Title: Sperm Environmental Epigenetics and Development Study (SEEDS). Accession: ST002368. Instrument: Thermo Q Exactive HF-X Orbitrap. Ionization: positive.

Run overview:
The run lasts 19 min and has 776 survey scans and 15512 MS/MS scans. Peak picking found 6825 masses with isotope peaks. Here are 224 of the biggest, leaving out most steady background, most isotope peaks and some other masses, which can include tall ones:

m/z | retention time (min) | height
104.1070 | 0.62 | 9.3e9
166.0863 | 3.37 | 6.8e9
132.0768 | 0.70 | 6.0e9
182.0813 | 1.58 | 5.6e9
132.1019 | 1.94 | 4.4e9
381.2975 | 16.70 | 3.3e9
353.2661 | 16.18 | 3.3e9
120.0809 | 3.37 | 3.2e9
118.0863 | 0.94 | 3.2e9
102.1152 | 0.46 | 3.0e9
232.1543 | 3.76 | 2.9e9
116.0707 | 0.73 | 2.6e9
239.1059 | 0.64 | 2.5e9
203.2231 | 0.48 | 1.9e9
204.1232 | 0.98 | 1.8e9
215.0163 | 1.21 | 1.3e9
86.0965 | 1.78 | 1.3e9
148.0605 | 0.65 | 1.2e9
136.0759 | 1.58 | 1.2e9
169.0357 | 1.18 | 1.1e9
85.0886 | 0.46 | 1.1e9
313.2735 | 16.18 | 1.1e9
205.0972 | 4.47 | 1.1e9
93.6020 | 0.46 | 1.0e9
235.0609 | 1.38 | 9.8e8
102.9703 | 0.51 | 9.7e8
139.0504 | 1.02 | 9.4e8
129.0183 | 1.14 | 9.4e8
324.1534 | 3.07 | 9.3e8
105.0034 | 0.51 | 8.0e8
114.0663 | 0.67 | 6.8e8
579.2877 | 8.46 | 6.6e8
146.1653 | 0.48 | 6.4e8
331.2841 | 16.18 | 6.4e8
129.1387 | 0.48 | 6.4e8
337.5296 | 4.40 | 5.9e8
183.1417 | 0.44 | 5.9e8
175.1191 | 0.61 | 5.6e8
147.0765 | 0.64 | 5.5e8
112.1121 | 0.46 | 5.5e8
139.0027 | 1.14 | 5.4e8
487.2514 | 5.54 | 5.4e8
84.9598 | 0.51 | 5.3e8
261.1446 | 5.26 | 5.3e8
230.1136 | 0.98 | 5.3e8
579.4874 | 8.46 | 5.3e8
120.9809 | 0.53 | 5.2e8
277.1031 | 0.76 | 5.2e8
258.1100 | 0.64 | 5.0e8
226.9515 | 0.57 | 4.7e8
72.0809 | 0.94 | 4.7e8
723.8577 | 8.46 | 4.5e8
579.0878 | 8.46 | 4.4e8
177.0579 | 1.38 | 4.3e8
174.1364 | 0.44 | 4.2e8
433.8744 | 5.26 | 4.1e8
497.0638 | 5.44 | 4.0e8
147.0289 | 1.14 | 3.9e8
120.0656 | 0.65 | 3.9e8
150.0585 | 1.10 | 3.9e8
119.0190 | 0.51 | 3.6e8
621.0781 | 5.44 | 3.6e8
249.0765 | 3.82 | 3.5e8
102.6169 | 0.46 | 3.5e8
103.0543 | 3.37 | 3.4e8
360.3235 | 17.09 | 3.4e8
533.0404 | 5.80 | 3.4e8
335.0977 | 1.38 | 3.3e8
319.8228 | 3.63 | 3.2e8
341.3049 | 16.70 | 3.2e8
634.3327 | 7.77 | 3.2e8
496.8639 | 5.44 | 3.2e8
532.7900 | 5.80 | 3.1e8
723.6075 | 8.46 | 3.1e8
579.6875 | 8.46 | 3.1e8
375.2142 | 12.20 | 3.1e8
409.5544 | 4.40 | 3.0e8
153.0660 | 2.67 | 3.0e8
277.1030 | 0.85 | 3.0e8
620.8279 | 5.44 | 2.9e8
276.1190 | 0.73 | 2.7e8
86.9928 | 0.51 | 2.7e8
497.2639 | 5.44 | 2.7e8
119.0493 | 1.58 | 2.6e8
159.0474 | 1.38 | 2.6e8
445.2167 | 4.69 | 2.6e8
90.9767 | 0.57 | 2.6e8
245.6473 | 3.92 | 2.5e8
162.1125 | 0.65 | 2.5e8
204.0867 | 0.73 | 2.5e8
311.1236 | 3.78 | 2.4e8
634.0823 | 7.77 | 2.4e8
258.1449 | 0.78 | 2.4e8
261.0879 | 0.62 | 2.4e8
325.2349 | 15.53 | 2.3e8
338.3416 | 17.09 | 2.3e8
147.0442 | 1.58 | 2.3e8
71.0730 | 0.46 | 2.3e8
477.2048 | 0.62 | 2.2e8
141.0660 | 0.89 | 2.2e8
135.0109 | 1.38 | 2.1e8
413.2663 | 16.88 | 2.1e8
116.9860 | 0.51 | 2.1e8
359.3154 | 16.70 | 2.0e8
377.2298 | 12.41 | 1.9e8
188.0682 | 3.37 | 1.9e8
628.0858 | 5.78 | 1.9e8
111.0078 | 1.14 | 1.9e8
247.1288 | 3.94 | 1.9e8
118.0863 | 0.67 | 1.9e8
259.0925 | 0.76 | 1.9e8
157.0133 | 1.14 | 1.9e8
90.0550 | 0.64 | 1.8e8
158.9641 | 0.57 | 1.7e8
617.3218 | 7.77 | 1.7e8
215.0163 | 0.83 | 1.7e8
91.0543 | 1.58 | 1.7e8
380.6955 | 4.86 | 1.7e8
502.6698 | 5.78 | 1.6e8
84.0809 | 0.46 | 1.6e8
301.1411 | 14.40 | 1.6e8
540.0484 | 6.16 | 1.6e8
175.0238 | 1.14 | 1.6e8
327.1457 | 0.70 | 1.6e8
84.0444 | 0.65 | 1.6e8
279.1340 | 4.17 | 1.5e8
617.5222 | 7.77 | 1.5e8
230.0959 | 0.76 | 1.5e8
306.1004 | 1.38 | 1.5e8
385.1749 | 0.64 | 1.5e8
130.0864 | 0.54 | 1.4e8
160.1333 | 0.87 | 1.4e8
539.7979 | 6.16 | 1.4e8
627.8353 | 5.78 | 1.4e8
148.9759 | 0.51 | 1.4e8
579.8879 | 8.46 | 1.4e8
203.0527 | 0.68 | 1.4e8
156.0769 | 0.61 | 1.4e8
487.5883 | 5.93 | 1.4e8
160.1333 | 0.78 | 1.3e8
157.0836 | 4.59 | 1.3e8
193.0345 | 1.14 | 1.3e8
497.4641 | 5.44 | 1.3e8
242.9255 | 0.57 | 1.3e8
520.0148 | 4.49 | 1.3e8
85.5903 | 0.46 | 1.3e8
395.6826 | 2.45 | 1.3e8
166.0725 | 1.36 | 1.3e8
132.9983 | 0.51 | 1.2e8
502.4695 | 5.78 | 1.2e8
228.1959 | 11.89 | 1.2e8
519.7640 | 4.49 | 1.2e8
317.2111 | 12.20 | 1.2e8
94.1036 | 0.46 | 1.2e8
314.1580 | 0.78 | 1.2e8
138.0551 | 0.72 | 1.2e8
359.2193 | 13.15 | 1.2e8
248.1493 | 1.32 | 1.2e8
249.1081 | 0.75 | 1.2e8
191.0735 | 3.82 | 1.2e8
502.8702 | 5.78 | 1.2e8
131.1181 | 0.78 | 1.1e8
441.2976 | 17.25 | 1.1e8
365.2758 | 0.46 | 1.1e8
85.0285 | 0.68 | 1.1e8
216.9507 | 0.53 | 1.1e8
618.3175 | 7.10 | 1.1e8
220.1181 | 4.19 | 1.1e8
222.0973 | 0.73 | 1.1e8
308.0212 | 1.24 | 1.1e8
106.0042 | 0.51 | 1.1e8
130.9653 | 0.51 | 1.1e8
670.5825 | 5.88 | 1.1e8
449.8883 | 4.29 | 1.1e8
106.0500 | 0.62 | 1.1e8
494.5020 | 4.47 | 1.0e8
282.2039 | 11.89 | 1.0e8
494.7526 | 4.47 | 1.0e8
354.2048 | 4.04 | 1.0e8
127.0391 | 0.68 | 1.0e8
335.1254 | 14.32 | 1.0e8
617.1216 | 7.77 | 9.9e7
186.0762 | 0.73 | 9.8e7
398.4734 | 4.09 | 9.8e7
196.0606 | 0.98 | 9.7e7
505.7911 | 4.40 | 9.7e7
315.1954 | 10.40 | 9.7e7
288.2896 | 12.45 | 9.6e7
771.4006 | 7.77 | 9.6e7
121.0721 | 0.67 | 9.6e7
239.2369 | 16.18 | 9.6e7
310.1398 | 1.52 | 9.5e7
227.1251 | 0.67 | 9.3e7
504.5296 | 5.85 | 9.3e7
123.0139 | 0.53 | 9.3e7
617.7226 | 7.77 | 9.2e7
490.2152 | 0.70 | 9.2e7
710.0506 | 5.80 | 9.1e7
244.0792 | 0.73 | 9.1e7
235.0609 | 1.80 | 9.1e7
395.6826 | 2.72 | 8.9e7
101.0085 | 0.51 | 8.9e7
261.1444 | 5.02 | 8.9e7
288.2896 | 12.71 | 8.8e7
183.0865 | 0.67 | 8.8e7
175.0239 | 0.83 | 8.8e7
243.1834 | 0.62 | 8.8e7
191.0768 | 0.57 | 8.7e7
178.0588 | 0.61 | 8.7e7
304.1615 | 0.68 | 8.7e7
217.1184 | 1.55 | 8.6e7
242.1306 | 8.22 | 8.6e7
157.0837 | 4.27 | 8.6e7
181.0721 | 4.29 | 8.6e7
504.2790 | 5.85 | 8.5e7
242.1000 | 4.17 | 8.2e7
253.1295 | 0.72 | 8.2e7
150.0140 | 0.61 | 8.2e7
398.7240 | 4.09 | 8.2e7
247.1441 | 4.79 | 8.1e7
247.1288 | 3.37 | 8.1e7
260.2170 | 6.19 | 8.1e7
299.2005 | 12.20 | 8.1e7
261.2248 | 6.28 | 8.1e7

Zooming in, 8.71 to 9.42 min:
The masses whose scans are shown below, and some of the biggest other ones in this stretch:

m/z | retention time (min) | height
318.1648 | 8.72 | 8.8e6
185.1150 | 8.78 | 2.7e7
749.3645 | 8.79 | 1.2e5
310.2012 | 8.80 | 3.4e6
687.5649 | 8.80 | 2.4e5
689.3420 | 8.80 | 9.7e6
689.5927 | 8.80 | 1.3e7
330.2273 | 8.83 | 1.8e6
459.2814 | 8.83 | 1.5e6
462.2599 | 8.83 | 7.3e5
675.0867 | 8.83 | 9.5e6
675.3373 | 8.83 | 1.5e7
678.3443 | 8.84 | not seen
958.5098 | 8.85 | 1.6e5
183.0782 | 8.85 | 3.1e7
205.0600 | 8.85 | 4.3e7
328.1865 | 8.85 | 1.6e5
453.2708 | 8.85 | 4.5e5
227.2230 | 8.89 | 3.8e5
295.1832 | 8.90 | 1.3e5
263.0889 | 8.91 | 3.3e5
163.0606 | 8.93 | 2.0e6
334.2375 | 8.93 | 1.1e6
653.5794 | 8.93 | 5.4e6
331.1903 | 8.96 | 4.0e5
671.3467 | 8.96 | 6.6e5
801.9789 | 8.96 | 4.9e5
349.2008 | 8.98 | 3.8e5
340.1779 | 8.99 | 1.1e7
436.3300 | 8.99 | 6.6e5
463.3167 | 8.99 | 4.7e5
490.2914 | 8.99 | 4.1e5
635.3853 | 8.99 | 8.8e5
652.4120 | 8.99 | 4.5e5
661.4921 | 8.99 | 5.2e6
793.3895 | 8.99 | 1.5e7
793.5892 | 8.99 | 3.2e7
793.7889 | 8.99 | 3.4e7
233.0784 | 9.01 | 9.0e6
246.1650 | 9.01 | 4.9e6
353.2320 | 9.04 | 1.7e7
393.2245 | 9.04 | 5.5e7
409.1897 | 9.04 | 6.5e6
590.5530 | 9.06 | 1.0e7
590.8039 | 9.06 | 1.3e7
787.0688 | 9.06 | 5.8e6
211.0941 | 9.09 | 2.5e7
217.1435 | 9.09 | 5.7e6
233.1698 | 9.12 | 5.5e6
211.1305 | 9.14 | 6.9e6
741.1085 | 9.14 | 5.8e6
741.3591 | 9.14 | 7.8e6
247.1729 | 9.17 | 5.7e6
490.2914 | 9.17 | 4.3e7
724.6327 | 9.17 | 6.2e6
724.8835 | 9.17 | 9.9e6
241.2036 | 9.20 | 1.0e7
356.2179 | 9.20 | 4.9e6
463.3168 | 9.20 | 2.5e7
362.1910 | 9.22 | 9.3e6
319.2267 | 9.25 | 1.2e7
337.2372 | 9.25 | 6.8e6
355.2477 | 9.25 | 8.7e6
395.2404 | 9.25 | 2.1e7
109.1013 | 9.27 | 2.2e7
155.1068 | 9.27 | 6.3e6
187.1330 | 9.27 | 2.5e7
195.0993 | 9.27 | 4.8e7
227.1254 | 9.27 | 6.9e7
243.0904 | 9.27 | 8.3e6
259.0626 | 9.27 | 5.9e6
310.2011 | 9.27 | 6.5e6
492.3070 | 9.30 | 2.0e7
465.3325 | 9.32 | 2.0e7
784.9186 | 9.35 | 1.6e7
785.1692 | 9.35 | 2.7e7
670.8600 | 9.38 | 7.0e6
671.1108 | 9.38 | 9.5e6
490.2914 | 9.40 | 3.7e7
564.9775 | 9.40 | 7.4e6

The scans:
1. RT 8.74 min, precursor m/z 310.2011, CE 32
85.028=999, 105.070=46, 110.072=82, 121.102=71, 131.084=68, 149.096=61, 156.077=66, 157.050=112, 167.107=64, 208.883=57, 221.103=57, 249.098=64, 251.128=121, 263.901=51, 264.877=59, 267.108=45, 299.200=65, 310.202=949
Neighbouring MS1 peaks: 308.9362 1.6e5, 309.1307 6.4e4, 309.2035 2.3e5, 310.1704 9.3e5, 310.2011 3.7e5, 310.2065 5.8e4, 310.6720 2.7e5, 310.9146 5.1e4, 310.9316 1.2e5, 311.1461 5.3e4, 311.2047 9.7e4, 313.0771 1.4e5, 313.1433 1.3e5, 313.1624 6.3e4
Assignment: Ion formula C17H28NO4+; adduct and structure open. Confidence 0.95. Class: Fatty Acyls.
Annotated peaks:
85.028: C4H5O2+
105.070: C8H9+
121.102: C9H13+ loss of C8H15NO4
149.096: C10H13O+ loss of C7H15NO3
157.050: C7H9O4+ loss of C10H19N
167.107: C10H15O2+ loss of C7H13NO2
251.128: C14H19O4+ loss of C3H9N
310.202: C17H28NO4+ (precursor)

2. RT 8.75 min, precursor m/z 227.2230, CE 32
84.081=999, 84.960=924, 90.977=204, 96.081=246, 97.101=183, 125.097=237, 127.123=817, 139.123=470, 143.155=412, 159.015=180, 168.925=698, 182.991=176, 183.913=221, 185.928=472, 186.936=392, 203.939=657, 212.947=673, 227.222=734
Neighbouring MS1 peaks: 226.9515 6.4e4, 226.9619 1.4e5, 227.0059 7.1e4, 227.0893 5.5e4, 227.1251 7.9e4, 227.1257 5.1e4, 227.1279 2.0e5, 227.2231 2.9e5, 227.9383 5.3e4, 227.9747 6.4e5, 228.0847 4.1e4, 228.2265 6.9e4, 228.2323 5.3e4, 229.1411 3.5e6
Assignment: Ion formula probably C12H27N4+. The spectrum may be mixed.

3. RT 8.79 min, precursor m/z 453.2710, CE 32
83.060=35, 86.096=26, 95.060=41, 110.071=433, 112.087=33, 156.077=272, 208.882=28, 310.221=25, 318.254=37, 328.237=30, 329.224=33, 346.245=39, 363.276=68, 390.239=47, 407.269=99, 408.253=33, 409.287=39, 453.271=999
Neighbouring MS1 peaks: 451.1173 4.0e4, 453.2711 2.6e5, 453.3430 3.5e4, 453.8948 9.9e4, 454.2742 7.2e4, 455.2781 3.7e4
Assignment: Likely formula C22H36N4O6 ([M+H]+, ion C22H37N4O6+). Confidence 0.97.
Annotated peaks:
83.060: C4H7N2+
86.096: C5H12N+
95.060: C5H7N2+
110.071: C5H8N3+
112.087: C5H10N3+
156.077: C6H10N3O2+
318.254: C19H32N3O+ loss of C3H5NO5
363.276: C20H35N4O2+ loss of C2H2O4
390.239: C21H32N3O4+ loss of CH5NO2
453.271: C22H37N4O6+ (precursor)

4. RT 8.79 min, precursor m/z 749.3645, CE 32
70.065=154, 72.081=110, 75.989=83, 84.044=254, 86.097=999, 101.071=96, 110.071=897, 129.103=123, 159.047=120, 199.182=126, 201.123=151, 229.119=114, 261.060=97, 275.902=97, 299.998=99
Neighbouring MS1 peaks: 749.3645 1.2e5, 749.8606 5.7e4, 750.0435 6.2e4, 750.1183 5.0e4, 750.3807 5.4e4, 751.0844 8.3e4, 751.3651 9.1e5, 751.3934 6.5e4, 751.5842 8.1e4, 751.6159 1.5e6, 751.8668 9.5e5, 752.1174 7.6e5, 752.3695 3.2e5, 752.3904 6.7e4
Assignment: Fragments with one fitting formula: 110.071 C5H8N3+, 101.071 C4H9N2O+, 86.097 C5H12N+, 84.044 C4H6NO+, 72.081 C4H10N+, 70.065 C4H8N+.

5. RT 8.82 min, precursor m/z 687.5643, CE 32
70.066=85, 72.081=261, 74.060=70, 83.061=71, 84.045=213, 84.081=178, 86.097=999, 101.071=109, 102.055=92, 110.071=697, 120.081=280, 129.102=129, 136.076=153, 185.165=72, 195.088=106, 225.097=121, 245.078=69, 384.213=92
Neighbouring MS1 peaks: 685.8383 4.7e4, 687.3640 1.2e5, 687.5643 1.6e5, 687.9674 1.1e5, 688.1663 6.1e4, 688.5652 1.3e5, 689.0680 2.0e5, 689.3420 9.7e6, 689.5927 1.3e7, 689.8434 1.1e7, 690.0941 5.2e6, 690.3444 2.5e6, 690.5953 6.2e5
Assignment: Fragments with one fitting formula: 136.076 C8H10NO+, 129.102 C6H13N2O+, 120.081 C8H10N+, 110.071 C5H8N3+, 102.055 C4H8NO2+, 101.071 C4H9N2O+, 86.097 C5H12N+, 84.081 C5H10N+, 84.045 C4H6NO+, 83.061 C4H7N2+, 74.060 C3H8NO+, 72.081 C4H10N+, 70.066 C4H8N+. The spectrum may be mixed.

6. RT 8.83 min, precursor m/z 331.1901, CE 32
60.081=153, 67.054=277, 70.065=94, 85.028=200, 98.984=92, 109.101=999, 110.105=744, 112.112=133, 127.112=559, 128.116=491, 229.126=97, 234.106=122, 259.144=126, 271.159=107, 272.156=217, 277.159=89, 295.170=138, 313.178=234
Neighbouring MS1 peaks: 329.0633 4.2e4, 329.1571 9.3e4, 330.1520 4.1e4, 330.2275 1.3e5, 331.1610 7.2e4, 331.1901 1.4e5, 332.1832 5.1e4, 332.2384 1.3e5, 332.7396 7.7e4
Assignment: Ion formula C20H27O4+; adduct and structure open.

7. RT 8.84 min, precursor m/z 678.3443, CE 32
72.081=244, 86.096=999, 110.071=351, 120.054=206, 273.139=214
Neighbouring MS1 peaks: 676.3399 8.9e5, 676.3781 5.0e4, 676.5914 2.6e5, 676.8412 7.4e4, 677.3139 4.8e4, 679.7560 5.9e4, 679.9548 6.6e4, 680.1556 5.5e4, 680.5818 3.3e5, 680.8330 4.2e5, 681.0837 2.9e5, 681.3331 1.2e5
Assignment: Fragments with one fitting formula: 110.071 C5H8N3+, 86.096 C5H12N+, 72.081 C4H10N+.

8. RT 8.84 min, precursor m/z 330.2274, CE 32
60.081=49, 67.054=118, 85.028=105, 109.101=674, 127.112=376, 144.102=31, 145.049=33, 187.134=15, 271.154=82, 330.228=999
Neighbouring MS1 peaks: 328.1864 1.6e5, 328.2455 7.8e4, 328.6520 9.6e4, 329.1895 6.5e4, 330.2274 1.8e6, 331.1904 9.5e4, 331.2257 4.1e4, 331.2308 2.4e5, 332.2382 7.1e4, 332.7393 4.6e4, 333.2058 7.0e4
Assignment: Ion formula C17H32NO5+; adduct and structure open. Confidence 1.00.
Annotated peaks:
60.081: C3H10N+
67.054: C5H7+
85.028: C4H5O2+
109.101: C8H13+
127.112: C8H15O+
144.102: C7H14NO2+ loss of C10H18O3
145.049: C6H9O4+ loss of C11H23NO
271.154: C14H23O5+ loss of C3H9N
330.228: C17H32NO5+ (precursor)

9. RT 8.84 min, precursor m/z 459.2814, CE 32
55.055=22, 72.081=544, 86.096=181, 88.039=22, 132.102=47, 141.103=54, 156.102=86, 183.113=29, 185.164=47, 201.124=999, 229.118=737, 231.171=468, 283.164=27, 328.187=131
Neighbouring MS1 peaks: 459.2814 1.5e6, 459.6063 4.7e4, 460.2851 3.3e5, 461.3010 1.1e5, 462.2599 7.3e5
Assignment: Likely formula C21H38N4O7 ([M+H]+, ion C21H39N4O7+). Confidence 1.00.
Annotated peaks:
72.081: C4H10N+
86.096: C5H12N+
132.102: C6H14NO2+
141.103: C7H13N2O+
156.102: C8H14NO2+
185.164: C10H21N2O+
201.124: C9H17N2O3+
229.118: C10H17N2O4+
231.171: C11H23N2O3+
328.187: C15H26N3O5+ loss of C6H13NO2

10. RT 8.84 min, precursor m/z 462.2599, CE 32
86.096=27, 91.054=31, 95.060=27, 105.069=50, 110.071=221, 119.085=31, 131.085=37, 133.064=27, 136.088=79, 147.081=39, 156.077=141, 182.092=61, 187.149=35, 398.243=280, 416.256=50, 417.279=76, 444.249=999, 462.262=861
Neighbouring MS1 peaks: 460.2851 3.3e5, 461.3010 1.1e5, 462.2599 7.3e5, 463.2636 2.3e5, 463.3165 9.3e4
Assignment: Likely formula C24H35N3O6 ([M+H]+, ion C24H36N3O6+). Confidence 0.86.
Annotated peaks:
105.069: C8H9+
110.071: C5H8N3+
136.088: C7H10N3+
156.077: C6H10N3O2+
182.092: C8H12N3O2+
398.243: C20H34N2O6+•
416.256: C23H34N3O4+ loss of CH2O2
444.249: C24H34N3O5+ loss of H2O
462.262: C24H36N3O6+ (precursor)
Structure candidates for C24H35N3O6 [M+H]+, most likely first:
CCCCCC(O)C=CC1C(O)CC(=O)C1CC=CCC(=O)NC(Cc1cnc[nH]1)C(=O)O (in silico), p=14%
not listed, p=86%

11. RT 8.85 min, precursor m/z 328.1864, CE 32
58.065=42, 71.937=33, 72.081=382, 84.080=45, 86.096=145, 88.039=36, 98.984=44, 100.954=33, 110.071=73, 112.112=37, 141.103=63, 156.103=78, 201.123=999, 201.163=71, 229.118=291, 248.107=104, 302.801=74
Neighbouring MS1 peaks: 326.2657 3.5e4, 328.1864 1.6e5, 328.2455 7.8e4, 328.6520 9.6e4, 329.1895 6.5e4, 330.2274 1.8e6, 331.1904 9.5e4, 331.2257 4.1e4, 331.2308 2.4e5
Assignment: Fragments with one fitting formula: 141.103 C7H13N2O+, 86.096 C5H12N+, 72.081 C4H10N+. The spectrum may be mixed.

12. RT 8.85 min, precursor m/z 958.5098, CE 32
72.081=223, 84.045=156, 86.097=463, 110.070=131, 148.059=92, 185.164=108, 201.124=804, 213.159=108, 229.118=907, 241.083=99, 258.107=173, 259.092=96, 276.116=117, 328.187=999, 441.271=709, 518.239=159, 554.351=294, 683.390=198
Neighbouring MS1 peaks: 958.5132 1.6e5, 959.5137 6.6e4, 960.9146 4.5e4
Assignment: Fragments with one fitting formula: 86.097 C5H12N+, 84.045 C4H6NO+, 72.081 C4H10N+.

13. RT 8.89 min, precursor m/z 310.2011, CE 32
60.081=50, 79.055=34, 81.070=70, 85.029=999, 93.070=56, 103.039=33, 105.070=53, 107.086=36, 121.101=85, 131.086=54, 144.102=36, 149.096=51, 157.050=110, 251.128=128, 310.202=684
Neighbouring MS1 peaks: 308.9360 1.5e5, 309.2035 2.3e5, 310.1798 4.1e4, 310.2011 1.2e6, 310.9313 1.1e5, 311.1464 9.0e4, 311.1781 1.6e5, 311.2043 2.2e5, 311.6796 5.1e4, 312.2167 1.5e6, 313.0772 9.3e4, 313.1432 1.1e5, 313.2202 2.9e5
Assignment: Fragments are those of a acylcarnitine. Mass fits CAR 10:3, C17H27NO4, as [M+H]+.
Annotated peaks:
60.081: C3H10N+
81.070: C6H9+
85.029: C4H5O2+
93.070: C7H9+
105.070: C8H9+
121.101: C9H13+ loss of C8H15NO4
131.086: C10H11+ loss of C7H17NO4
149.096: C10H13O+ loss of C7H15NO3
157.050: C7H9O4+ loss of C10H19N
251.128: C14H19O4+ loss of C3H9N
310.202: C17H28NO4+ (precursor)

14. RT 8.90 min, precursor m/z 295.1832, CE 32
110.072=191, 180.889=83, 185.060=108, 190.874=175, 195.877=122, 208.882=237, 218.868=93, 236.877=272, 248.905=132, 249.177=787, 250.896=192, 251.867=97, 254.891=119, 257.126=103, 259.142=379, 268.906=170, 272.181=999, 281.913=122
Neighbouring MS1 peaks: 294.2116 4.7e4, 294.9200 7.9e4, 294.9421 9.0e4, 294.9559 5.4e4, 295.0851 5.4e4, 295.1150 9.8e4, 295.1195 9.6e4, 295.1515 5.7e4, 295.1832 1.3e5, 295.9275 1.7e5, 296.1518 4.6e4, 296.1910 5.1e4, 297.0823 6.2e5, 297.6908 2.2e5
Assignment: Neutral losses: CH2O2 to 249.177. The spectrum may be mixed.

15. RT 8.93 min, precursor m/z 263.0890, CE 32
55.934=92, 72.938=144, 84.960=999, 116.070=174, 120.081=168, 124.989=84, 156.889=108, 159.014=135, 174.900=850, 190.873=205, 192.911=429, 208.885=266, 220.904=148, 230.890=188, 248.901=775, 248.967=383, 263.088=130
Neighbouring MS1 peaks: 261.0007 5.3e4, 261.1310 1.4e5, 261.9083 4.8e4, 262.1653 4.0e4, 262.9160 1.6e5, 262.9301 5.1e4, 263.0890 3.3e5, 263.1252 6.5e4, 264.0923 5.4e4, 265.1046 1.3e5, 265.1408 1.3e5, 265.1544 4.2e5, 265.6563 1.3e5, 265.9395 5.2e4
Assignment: Reads as inorganic or metal-containing ion. Confidence 0.80.

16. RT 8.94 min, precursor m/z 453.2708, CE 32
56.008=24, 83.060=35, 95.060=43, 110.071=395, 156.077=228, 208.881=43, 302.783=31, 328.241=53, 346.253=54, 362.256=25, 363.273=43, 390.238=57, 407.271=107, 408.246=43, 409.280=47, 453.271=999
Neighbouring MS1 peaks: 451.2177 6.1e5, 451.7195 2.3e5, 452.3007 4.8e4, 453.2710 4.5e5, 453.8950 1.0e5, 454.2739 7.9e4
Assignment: Likely formula C22H36N4O6 ([M+H]+, ion C22H37N4O6+). Confidence 0.97.
Annotated peaks:
83.060: C4H7N2+
95.060: C5H7N2+
110.071: C5H8N3+
156.077: C6H10N3O2+
409.280: C21H37N4O4+ loss of CO2
453.271: C22H37N4O6+ (precursor)

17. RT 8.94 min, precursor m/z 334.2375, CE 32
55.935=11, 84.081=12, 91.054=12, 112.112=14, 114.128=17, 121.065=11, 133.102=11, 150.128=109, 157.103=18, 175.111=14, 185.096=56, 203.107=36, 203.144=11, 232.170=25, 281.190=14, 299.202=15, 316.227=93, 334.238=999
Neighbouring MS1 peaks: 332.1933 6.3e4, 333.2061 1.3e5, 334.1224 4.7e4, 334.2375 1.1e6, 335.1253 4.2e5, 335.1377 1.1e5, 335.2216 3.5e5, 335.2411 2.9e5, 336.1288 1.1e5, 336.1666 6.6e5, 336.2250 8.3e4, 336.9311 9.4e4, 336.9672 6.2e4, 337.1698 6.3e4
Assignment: Ion formula C20H32NO3+; adduct and structure open. Confidence 0.99.
Annotated peaks:
84.081: C5H10N+
91.054: C7H7+
112.112: C7H14N+
114.128: C7H16N+
121.065: C8H9O+
150.128: C10H16N+ loss of C10H16O3
175.111: C12H15O+ loss of C8H17NO2
203.107: C13H15O2+ loss of C7H17NO
203.144: C14H19O+ loss of C6H13NO2
232.170: C15H22NO+ loss of C5H10O2
281.190: C20H25O+ loss of 2 H2O + NH3
299.202: C20H27O2+ loss of H2O + NH3
316.227: C20H30NO2+ loss of H2O
334.238: C20H32NO3+ (precursor)

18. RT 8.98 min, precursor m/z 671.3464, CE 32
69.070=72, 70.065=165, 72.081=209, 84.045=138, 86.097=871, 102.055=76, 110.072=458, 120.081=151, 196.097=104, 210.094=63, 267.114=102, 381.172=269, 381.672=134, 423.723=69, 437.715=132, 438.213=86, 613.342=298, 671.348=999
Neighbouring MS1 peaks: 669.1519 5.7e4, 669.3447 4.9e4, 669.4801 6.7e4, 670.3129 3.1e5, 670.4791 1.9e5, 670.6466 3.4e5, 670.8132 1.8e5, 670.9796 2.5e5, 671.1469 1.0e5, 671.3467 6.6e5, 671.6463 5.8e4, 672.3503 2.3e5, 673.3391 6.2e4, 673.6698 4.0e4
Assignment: Fragments with one fitting formula: 120.081 C8H10N+, 110.072 C5H8N3+, 102.055 C4H8NO2+, 86.097 C5H12N+, 84.045 C4H6NO+, 72.081 C4H10N+, 70.065 C4H8N+, 69.070 C5H9+. The spectrum may be mixed.

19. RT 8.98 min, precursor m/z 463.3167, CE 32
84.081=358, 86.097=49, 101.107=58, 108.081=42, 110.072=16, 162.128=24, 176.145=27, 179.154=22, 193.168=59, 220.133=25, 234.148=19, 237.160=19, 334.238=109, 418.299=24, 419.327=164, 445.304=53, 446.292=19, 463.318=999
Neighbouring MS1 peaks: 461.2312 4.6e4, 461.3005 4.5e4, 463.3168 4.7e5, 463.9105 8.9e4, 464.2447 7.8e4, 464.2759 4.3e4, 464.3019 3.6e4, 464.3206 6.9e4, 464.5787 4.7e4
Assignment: Ion formula probably C26H43N2O5+. Confidence 0.83.
Annotated peaks:
84.081: C5H10N+
86.097: C5H12N+
101.107: C5H13N2+
108.081: C7H10N+
162.128: C11H16N+
179.154: C11H19N2+
220.133: C13H18NO2+
237.160: C13H21N2O2+
334.238: C20H32NO3+ loss of C6H11NO2
419.327: C25H43N2O3+ loss of CO2
463.318: C26H43N2O5+ (precursor)

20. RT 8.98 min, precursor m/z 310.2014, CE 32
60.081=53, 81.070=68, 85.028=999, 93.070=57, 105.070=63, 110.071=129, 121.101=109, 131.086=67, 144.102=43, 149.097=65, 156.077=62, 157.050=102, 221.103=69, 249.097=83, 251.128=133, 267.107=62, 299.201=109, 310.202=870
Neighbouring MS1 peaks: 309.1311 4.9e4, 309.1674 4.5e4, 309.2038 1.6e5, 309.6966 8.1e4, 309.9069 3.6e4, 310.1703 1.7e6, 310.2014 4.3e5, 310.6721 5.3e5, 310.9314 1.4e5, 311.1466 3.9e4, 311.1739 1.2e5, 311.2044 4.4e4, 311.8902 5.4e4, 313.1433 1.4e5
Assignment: Ion formula C17H28NO4+; adduct and structure open. Confidence 0.99. Class: Fatty Acyls.
Annotated peaks:
60.081: C3H10N+
81.070: C6H9+
85.028: C4H5O2+
93.070: C7H9+
105.070: C8H9+
121.101: C9H13+ loss of C8H15NO4
131.086: C10H11+ loss of C7H17NO4
144.102: C7H14NO2+ loss of C10H14O2
149.097: C10H13O+ loss of C7H15NO3
157.050: C7H9O4+ loss of C10H19N
251.128: C14H19O4+ loss of C3H9N
310.202: C17H28NO4+ (precursor)

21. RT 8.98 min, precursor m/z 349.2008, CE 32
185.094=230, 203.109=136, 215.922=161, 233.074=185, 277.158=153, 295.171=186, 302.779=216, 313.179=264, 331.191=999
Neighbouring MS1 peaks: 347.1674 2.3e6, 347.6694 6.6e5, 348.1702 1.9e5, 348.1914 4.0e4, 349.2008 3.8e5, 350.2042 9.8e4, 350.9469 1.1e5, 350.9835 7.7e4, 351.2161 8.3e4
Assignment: Ion formula C20H29O5+; adduct and structure open.

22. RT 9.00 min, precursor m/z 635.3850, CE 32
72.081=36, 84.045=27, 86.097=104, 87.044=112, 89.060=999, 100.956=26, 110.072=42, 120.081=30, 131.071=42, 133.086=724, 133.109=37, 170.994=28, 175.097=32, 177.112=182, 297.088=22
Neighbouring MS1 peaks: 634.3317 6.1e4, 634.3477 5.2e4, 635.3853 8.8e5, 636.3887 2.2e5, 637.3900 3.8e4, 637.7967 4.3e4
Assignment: Fragments with one fitting formula: 133.086 C6H13O3+, 89.060 C4H9O2+, 87.044 C4H7O2+, 86.097 C5H12N+.

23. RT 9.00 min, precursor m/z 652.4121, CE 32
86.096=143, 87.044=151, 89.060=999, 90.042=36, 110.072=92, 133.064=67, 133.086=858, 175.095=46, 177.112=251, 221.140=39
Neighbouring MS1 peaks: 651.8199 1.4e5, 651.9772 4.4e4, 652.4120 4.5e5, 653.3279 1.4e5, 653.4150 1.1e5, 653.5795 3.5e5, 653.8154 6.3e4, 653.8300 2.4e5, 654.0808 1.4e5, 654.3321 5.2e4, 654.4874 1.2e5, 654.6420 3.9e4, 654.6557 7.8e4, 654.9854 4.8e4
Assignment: Ion formula probably C28H62NO15+. Confidence 0.90.
Annotated peaks:
87.044: C4H7O2+
89.060: C4H9O2+
133.064: C9H9O+
133.086: C6H13O3+
177.112: C8H17O4+

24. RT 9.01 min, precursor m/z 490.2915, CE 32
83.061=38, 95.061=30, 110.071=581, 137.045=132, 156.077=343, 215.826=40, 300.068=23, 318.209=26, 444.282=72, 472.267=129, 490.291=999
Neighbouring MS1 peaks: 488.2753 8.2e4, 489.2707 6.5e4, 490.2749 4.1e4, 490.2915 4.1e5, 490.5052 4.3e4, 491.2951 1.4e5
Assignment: Ion formula C26H40N3O6+; adduct and structure open. Confidence 1.00.
Annotated peaks:
83.061: C4H7N2+
95.061: C5H7N2+
110.071: C5H8N3+
137.045: C4H9O5+
156.077: C6H10N3O2+
490.291: C26H40N3O6+ (precursor)
Structure candidates for C26H39N3O6 [M+H]+, most likely first:
O=C(CCCCCCC1C(=O)C=CC1C=CC(O)CCCCCO)NC(Cc1cnc[nH]1)C(=O)O (in silico), p=13%
CCCCCC(O)C=CC1C(=O)CC(=O)C1CCCCCCC(=O)NC(Cc1cnc[nH]1)C(=O)O (in silico), p=5%
CCCCCC(O)C=CC1C2CC(OO2)C1CC=CCCCC(=O)NC(Cc1cnc[nH]1)C(=O)O (in silico), p=3%
not listed, p=79%

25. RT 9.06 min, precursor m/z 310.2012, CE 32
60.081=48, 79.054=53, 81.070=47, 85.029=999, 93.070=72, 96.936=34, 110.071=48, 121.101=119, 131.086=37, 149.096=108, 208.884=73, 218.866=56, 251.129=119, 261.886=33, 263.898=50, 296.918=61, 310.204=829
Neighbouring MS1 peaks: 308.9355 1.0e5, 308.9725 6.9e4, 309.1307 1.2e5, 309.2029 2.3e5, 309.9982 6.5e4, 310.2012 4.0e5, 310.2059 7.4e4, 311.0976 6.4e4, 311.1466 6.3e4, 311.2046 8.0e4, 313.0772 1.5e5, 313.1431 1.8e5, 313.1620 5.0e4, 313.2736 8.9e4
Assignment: Lipid: CAR 10:3 (C17H27NO4, [M+H]+). Double-bond position and branching are not determined.
Annotated peaks:
60.081: C3H10N+
79.054: C6H7+
81.070: C6H9+
85.029: C4H5O2+
93.070: C7H9+
121.101: C9H13+ loss of C8H15NO4
149.096: C10H13O+ loss of C7H15NO3
251.129: C14H19O4+ loss of C3H9N
310.204: C17H28NO4+ (precursor)

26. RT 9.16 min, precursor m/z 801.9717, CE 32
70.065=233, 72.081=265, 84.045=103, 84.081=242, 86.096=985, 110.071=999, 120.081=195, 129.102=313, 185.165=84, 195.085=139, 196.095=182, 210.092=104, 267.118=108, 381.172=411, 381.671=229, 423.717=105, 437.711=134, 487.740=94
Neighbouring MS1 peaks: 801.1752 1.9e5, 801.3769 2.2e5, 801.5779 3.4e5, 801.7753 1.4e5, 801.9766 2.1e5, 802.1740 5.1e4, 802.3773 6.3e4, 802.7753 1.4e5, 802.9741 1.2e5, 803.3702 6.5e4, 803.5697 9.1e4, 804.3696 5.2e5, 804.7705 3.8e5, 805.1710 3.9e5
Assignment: Fragments with one fitting formula: 129.102 C6H13N2O+, 120.081 C8H10N+, 110.071 C5H8N3+, 86.096 C5H12N+, 84.081 C5H10N+, 84.045 C4H6NO+, 72.081 C4H10N+, 70.065 C4H8N+. The spectrum may be mixed.

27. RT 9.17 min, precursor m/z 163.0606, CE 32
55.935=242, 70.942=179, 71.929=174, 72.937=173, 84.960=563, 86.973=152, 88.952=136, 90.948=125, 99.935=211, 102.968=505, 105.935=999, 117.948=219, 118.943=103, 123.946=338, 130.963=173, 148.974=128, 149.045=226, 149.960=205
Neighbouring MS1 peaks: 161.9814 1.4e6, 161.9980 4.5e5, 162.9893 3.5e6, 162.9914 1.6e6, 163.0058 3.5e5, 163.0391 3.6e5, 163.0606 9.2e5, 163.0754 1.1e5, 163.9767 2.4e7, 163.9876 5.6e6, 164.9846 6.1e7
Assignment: Reads as inorganic or metal-containing ion. Confidence 0.80. The spectrum may be mixed.

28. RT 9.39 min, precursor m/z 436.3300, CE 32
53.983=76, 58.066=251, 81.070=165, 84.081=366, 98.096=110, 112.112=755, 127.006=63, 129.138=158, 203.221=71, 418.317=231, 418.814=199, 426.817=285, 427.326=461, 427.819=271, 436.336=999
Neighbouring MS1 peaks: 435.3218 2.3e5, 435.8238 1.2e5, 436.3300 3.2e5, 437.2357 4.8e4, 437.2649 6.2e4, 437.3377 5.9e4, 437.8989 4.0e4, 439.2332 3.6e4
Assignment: Fragments with one fitting formula: 112.112 C7H14N+, 98.096 C6H12N+, 84.081 C5H10N+, 81.070 C6H9+, 58.066 C3H8N+.

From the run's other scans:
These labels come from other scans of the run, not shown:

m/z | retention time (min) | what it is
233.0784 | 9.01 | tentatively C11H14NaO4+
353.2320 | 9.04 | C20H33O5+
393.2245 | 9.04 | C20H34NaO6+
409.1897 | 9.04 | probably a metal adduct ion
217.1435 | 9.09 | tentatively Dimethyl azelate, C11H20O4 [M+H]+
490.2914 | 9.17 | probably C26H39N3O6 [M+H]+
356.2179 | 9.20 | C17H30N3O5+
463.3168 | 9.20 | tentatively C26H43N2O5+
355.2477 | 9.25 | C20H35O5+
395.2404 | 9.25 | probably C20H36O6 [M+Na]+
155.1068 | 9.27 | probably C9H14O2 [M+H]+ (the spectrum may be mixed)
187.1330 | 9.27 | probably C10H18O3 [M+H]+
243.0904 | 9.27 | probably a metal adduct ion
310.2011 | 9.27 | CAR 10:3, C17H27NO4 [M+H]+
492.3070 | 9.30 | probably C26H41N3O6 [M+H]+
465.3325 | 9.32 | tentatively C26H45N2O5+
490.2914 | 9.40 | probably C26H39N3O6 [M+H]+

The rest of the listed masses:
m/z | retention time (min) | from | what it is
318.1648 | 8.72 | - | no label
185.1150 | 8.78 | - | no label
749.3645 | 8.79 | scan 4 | no label
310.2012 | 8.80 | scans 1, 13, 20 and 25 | CAR 10:3, C17H27NO4 [M+H]+
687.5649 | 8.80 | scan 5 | no label
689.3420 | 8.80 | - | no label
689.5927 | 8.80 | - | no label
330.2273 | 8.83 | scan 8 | C17H32NO5+
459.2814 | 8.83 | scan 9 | probably C21H38N4O7 [M+H]+
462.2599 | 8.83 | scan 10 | probably C24H35N3O6 [M+H]+
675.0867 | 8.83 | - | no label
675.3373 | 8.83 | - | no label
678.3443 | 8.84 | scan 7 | no label
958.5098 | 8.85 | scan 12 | no label
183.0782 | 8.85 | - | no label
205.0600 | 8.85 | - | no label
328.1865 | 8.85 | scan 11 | no label
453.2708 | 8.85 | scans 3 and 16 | probably C22H36N4O6 [M+H]+
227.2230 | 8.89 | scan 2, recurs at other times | tentatively C12H27N4+ (the spectrum may be mixed) (perhaps background, or a peak's tail)
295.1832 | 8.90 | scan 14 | no label
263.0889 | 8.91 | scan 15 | probably an inorganic or metal-containing ion
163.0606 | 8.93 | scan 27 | probably an inorganic or metal-containing ion
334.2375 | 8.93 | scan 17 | C20H32NO3+
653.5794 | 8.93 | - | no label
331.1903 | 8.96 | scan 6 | probably C20H27O4+
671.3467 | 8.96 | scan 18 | no label
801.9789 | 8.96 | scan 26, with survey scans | probably an isotope peak of 800.9780
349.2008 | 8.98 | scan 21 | probably C20H29O5+
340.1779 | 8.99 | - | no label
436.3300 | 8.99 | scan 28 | no label
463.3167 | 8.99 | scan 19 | tentatively C26H43N2O5+
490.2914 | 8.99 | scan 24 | C26H40N3O6+
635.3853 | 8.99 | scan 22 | no label
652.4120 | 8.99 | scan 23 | tentatively C28H62NO15+
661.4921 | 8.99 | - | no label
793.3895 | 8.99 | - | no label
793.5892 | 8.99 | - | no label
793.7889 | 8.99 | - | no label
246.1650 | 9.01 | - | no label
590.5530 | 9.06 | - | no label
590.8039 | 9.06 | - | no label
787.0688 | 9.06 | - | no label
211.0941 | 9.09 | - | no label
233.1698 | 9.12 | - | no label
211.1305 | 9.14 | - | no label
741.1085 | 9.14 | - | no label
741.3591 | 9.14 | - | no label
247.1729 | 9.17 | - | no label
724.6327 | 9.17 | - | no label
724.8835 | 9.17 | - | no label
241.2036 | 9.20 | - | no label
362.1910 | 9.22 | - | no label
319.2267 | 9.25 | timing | probably [M+H-2H2O]+ of the molecule that gives 355.2477 (C20H34O5)
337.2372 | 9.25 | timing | probably [M+H-H2O]+ of the molecule that gives 355.2477 (C20H34O5)
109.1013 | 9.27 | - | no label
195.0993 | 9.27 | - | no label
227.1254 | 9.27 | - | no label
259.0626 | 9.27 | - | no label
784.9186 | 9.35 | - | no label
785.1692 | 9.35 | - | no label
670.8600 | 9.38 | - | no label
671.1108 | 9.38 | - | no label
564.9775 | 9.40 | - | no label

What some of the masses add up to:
- At 9.25 min, 3 masses probably come from one molecule, C20H34O5: 355.2477 [M+H]+, 337.2372 [M+H-H2O]+ and 319.2267 [M+H-2H2O]+.